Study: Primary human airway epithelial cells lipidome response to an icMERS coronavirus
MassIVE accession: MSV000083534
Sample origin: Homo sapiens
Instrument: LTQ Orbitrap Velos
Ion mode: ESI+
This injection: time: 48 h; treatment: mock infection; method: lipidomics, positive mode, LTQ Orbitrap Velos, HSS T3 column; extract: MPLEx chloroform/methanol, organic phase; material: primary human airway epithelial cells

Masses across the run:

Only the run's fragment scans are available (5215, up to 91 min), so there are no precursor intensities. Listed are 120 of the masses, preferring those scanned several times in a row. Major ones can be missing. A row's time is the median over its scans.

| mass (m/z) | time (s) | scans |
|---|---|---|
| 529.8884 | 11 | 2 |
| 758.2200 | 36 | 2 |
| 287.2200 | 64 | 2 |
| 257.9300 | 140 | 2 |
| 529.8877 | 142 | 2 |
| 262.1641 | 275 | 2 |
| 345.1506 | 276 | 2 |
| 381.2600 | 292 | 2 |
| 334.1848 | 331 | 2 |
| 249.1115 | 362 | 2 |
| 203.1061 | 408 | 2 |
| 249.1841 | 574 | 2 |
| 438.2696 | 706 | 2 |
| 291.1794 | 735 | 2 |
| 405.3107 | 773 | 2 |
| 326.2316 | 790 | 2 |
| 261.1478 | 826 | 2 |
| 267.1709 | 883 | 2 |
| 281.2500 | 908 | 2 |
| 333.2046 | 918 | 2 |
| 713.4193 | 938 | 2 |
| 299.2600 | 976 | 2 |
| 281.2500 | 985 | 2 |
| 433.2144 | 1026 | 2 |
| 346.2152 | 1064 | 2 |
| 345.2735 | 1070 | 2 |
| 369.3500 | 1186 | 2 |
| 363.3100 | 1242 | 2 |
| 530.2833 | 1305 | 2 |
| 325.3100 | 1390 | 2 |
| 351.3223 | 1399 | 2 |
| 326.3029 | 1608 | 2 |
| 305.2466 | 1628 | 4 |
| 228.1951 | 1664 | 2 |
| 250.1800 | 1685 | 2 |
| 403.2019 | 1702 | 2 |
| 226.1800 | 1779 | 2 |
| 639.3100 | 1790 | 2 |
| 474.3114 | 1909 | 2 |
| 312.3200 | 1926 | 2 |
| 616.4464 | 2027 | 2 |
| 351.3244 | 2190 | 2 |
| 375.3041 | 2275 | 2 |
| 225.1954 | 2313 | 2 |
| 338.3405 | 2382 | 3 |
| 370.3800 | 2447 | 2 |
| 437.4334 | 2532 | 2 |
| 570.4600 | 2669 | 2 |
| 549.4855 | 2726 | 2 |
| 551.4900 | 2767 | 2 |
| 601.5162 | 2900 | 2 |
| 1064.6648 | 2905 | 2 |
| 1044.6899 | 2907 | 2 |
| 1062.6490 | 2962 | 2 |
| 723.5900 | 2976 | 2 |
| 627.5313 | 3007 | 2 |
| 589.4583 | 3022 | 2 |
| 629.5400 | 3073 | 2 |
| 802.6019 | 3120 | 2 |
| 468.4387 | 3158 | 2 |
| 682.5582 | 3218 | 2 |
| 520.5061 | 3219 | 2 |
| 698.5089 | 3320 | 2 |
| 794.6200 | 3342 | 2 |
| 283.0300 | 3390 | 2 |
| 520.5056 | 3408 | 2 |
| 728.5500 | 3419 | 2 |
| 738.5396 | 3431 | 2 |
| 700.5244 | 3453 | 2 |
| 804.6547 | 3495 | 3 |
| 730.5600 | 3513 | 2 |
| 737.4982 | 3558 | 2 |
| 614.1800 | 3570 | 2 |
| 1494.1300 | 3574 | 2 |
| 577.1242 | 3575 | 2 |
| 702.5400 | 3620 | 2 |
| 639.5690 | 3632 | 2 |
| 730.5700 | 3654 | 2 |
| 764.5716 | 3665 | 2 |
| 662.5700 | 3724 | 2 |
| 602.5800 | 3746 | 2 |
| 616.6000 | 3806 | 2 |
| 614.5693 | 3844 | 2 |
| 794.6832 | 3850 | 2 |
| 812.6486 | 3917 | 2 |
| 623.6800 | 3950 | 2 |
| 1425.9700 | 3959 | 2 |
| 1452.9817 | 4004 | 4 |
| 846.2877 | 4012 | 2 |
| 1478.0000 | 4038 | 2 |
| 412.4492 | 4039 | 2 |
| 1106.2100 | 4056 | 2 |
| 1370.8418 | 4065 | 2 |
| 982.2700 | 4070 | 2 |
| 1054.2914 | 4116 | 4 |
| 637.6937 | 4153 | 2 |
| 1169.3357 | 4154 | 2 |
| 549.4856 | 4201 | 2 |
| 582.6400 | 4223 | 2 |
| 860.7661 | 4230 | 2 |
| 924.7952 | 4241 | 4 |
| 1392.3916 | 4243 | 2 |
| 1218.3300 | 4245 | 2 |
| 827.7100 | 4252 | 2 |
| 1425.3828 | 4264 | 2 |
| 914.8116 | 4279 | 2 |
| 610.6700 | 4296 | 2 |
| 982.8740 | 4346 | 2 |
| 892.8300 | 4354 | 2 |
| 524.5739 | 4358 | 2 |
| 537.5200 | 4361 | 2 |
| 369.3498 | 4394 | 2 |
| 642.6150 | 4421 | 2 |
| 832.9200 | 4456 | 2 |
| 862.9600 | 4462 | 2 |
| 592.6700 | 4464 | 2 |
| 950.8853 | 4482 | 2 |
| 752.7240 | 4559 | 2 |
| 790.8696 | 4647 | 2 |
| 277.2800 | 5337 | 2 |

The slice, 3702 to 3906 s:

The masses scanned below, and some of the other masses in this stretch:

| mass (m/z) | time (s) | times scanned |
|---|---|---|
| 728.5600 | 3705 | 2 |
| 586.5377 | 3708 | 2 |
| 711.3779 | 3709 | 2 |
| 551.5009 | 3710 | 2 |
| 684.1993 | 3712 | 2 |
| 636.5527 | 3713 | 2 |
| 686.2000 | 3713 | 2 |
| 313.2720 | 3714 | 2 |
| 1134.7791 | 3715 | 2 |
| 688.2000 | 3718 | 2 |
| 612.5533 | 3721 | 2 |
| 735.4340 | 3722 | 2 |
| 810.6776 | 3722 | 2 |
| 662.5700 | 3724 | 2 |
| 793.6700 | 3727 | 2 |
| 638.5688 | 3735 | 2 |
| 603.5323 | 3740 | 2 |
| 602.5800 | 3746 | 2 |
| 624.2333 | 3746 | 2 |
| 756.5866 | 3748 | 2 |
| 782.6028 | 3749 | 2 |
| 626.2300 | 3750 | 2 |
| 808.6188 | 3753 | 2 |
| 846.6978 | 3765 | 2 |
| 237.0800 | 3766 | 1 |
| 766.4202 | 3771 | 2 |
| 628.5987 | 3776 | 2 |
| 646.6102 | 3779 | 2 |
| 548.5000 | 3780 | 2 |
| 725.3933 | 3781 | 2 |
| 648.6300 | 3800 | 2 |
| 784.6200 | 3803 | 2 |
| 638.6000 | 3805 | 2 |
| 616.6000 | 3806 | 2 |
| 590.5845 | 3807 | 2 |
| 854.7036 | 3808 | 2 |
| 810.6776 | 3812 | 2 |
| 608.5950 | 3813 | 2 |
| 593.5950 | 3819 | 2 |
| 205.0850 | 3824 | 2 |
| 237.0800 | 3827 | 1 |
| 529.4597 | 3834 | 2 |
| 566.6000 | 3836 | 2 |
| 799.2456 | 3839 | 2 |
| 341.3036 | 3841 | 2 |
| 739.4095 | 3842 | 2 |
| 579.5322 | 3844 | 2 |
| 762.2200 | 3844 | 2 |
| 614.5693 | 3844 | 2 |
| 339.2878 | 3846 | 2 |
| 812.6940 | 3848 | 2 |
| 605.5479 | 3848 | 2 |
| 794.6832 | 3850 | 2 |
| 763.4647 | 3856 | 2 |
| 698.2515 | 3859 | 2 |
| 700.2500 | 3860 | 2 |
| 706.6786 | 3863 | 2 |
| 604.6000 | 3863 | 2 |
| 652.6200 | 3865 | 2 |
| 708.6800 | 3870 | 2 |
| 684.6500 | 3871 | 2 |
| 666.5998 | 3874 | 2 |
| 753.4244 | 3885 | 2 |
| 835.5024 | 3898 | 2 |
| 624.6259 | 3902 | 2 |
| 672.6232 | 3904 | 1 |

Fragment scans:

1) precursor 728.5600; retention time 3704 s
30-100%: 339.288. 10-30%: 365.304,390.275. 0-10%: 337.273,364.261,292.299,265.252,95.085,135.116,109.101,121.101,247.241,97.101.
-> Best ion formula, uncertain: C41H79NO7P+. Confidence 0.64. Class: Glycerophospholipids.
Peak assignments: 337.273 = C21H37O3+; 339.288 = C21H39O3+; 365.304 = C23H41O3+; 390.275 = C20H41NO4P+

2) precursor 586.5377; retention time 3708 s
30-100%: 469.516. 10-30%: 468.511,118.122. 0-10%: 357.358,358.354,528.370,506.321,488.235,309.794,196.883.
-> Best ion formula, uncertain: C35H72NO5+. A better scan would help confirm this.

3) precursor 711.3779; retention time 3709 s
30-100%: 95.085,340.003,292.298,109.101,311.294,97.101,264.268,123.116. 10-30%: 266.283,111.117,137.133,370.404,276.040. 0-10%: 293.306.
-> Small ions: 137.133 C10H17+, 123.116 C9H15+, 111.117 C8H15+, 109.101 C8H13+, 97.101 C7H13+, 95.085 C7H11+.

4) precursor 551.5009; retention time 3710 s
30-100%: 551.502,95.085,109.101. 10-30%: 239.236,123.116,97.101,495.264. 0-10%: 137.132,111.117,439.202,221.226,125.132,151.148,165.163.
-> Ion formula C35H67O4+; adduct and structure open. Confidence 1.00.
Peak assignments: 95.085 = C7H11+; 97.101 = C7H13+; 109.101 = C8H13+; 111.117 = C8H15+; 123.116 = C9H15+; 125.132 = C9H17+; 137.132 = C10H17+; 151.148 = C11H19+; 165.163 = C12H21+; 221.226 = C16H29+; 239.236 = C16H31O+; 551.502 = C35H67O4+ (precursor)

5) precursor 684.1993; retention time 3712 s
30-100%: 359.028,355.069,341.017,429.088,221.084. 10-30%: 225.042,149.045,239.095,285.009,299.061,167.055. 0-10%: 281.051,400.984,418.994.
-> Reads as siloxane background ion. Confidence 0.95.

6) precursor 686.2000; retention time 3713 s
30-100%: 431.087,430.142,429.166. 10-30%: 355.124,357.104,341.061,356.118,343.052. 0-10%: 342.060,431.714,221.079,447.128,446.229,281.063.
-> Reads as siloxane background ion. A better scan would help confirm this. Confidence 0.93.

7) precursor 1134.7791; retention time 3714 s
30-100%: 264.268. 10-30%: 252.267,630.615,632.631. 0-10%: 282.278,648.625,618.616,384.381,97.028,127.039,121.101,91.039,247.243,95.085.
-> [M+H]+ of C60H111NO18; a weak lead is iGb3Cer d18:1/24:1, CCCCCCCCC=CCCCCCCCCCCCCCC(=O)NC(COC1OC(CO)C(OC2OC(CO)C(O)C(OC3OC(CO)C(O)C(O)C3O)C2O)C(O)C1O)C(O)C=CCCCCCCCCCCCCC or something close to it. Confidence 0.53.
Peak assignments: 252.267 = C17H34N+; 264.268 = C18H34N+; 282.278 = C18H36NO+; 384.381 = C24H50NO2+; 630.615 = C42H80NO2+; 632.631 = C42H82NO2+; 648.625 = C42H82NO3+

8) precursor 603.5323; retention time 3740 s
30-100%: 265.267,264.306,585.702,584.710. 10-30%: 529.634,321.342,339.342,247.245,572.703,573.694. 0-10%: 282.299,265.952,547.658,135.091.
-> Ion formula C39H71O4+; adduct and structure open. A better scan would help confirm this. Much of the strong signal is not assigned to this ion.

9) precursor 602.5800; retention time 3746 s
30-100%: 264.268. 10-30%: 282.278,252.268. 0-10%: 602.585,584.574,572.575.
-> A weak lead: Cer 40:2;O2, C40H77NO3, [M+H-H2O]+. Confidence 0.68.
Peak assignments: 252.268 = C17H34N+; 264.268 = C18H34N+; 282.278 = C18H36NO+; 602.585 = C40H76NO2+ (precursor)

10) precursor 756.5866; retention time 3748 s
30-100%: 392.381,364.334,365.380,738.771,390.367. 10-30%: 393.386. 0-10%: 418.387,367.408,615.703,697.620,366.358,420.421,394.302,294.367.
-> Ion formula C43H83NO7P+; adduct and structure open. A better scan would help confirm this. Much of the strong signal is not assigned to this ion.

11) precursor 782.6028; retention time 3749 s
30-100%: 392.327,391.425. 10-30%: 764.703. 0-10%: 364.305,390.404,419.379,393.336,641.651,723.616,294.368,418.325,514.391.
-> Ion formula C45H85NO7P+; adduct and structure open. A better scan would help confirm this. Confidence 0.98.
Peak assignments: 392.327 = C21H47NO3P+

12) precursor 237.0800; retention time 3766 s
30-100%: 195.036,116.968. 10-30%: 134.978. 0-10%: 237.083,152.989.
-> Reads as inorganic or metal-containing ion. Confidence 0.93.

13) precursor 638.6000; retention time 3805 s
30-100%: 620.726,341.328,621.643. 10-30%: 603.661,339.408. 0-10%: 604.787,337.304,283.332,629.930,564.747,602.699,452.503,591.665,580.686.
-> Reads as inorganic or metal-containing ion. Confidence 0.65.

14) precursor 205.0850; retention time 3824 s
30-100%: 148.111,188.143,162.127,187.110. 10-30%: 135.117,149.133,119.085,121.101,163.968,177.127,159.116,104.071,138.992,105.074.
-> Precursor loses C3H2O3 to 119.085. Small ions: 121.101 C9H13+, 119.085 C9H11+.

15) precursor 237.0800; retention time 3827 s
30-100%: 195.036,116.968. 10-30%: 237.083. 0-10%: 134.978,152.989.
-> Reads as inorganic or metal-containing ion. Confidence 0.93.

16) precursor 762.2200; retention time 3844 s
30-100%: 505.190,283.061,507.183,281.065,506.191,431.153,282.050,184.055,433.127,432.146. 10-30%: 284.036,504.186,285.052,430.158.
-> Best ion formula, uncertain: C35H40NO18+. Confidence 0.53.
Peak assignments: 281.065 = C13H13O7+; 431.153 = C19H27O11+; 433.127 = C25H21O7+; 504.186 = C25H30NO10+; 505.190 = C22H33O13+; 506.191 = C29H30O8+•; 507.183 = C25H31O11+

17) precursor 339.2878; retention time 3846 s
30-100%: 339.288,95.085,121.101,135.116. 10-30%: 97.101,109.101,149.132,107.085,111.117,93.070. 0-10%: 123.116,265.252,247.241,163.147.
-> Ion formula C21H39O3+; adduct and structure open. Confidence 1.00.
Peak assignments: 93.070 = C7H9+; 95.085 = C7H11+; 97.101 = C7H13+; 107.085 = C8H11+; 109.101 = C8H13+; 111.117 = C8H15+; 121.101 = C9H13+; 123.116 = C9H15+; 135.116 = C10H15+; 149.132 = C11H17+; 163.147 = C12H19+; 247.241 = C18H31+ loss of C3H8O3; 265.252 = C18H33O+ loss of C3H6O2; 339.288 = C21H39O3+ (precursor)

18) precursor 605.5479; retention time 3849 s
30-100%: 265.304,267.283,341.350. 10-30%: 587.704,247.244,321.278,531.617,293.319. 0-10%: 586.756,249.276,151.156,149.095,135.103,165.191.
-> Best ion formula, uncertain: C39H73O4+.

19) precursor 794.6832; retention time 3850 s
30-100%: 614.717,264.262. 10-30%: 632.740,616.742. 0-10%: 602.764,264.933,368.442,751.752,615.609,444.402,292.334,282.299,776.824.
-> Best ion formula, uncertain: C48H92NO7+. Much of the strong signal is not assigned to this ion.

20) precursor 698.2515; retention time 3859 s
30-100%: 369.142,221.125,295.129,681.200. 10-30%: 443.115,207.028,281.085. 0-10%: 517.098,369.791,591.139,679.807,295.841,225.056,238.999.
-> Reads as siloxane background ion. A better scan would help confirm this. Confidence 0.93.

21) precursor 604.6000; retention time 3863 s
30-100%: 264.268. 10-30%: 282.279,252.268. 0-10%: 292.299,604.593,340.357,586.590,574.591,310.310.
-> Lipid: Cer 18:1;O2/22:0 (C40H79NO3, [M+H-H2O]+).
Peak assignments: 252.268 = C17H34N+; 264.268 = C18H34N+; 282.279 = C18H36NO+; 292.299 = C20H38N+

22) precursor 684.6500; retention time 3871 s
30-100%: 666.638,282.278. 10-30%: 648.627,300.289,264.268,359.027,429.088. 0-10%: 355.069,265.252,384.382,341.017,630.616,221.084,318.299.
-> Likely formula C42H85NO5 ([M+H]+, ion C42H86NO5+). Confidence 0.97.
Peak assignments: 264.268 = C18H34N+; 265.252 = C18H33O+; 282.278 = C18H36NO+; 300.289 = C18H38NO2+; 318.299 = C18H40NO3+; 384.382 = C24H50NO2+; 630.616 = C42H80NO2+ loss of 3 H2O; 648.627 = C42H82NO3+ loss of 2 H2O; 666.638 = C42H84NO4+ loss of H2O

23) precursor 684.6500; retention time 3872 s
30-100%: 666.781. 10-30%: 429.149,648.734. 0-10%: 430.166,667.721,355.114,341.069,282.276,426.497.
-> Reads as inorganic or metal-containing ion. Confidence 0.65.

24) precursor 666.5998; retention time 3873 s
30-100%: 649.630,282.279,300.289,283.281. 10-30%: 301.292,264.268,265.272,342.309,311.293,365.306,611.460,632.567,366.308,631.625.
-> Ion formula C41H80NO5+; adduct and structure open. Much of the strong signal is not assigned to this ion.

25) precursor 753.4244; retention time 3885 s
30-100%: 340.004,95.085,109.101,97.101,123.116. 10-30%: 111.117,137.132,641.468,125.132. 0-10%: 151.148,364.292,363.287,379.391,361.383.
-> Small ions: 151.148 C11H19+, 137.132 C10H17+, 125.132 C9H17+, 123.116 C9H15+, 111.117 C8H15+, 109.101 C8H13+, 97.101 C7H13+, 95.085 C7H11+.

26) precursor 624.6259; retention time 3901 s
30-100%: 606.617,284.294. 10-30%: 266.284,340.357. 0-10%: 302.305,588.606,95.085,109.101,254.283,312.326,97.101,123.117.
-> [M+H]+ of Cer 40:0;O2, C40H81NO3; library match, given at the level the spectrum supports. Sum composition; the individual chains are not resolved.
Peak assignments: 95.085 = C7H11+; 97.101 = C7H13+; 109.101 = C8H13+; 123.117 = C9H15+; 254.283 = C17H36N+; 266.284 = C18H36N+; 284.294 = C18H38NO+; 302.305 = C18H40NO2+; 340.357 = C22H46NO+; 588.606 = C40H78NO+ loss of 2 H2O; 606.617 = C40H80NO2+ loss of H2O

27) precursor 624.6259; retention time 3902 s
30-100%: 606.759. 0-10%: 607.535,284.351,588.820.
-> Best ion formula, uncertain: C40H82NO3+. Much of the strong signal is not assigned to this ion.

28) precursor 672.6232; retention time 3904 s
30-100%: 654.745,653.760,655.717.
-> Ion formula C42H83NNaO3+; adduct and structure open. This ion alone may not settle the call.

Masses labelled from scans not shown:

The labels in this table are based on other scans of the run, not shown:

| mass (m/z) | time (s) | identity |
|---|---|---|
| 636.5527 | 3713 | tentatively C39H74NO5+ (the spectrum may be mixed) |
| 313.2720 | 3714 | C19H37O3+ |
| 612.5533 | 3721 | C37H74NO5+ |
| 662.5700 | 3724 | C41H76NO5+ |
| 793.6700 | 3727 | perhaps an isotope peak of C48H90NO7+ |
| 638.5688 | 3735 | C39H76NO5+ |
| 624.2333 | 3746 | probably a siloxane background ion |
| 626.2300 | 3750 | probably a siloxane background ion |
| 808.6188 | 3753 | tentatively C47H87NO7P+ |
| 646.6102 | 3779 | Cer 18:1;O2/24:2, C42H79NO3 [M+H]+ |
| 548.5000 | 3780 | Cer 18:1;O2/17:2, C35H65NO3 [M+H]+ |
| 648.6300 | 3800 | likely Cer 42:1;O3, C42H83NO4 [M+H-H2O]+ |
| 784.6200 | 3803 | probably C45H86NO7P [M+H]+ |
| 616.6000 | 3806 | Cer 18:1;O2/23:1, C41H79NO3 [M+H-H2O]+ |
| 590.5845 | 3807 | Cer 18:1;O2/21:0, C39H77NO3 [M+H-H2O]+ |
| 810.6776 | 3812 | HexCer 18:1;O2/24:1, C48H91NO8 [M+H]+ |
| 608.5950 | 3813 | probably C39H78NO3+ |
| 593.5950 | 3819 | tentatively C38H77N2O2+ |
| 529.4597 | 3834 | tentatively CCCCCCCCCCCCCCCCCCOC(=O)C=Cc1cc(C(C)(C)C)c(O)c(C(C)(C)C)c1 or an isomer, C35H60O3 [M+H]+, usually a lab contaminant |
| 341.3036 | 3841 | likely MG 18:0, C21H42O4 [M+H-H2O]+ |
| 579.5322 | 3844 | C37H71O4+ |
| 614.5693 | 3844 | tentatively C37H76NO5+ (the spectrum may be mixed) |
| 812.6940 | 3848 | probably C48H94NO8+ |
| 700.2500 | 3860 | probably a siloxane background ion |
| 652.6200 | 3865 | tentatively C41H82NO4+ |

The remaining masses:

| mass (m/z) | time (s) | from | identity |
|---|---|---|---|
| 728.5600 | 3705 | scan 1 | tentatively C41H79NO7P+ |
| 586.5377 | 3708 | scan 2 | tentatively C35H72NO5+ |
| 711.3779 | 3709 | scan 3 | not assigned |
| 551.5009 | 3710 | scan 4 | C35H67O4+ |
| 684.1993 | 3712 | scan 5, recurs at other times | probably a siloxane background ion (perhaps background, or a peak's tail) |
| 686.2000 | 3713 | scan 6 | probably a siloxane background ion |
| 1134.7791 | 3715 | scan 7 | tentatively iGb3Cer d18:1/24:1 or an isomer, C60H111NO18 [M+H]+ |
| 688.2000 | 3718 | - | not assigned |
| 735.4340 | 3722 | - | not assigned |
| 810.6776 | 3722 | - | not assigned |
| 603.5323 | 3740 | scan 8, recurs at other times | probably C39H71O4+ (the spectrum may be mixed) (perhaps background, or a peak's tail) |
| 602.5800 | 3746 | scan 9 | tentatively Cer 40:2;O2, C40H77NO3 [M+H-H2O]+ |
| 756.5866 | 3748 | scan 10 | probably C43H83NO7P+ (the spectrum may be mixed) |
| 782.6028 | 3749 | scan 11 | probably C45H85NO7P+ |
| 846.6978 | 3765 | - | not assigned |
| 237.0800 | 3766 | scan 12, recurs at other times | probably an inorganic or metal-containing ion (perhaps background, or a peak's tail) |
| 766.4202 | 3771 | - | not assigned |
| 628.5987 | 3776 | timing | probably [M+H-H2O]+ of the molecule that gives 646.6102 (Cer 18:1;O2/24:2) |
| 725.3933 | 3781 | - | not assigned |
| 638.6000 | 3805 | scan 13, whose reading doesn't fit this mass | not assigned |
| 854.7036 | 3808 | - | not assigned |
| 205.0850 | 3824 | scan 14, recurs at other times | not assigned (perhaps background, or a peak's tail) |
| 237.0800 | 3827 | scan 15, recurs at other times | probably an inorganic or metal-containing ion (perhaps background, or a peak's tail) |
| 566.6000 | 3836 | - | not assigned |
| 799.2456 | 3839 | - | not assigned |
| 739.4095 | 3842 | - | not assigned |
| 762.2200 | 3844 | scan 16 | tentatively C35H40NO18+ |
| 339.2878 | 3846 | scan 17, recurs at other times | C21H39O3+ (perhaps background, or a peak's tail) |
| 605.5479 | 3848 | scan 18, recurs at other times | tentatively C39H73O4+ (perhaps background, or a peak's tail) |
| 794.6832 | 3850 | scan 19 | tentatively C48H92NO7+ (the spectrum may be mixed) |
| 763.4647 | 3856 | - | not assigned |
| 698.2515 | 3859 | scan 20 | probably a siloxane background ion |
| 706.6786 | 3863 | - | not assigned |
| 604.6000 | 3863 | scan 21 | Cer 18:1;O2/22:0, C40H79NO3 [M+H-H2O]+ |
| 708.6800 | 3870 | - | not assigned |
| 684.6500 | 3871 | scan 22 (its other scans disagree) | probably C42H85NO5 [M+H]+ |
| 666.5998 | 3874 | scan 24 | probably C41H80NO5+ (the spectrum may be mixed) |
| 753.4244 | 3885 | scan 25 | not assigned |
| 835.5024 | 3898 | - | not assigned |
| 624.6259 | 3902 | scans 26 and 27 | putatively Cer 40:0;O2, C40H81NO3 [M+H]+ |
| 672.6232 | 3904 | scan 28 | probably C42H83NNaO3+ |

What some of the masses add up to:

- At 3779 s, 2 masses probably come from one molecule, Cer 18:1;O2/24:2 (C42H79NO3): 646.6102 [M+H]+ and 628.5987 [M+H-H2O]+.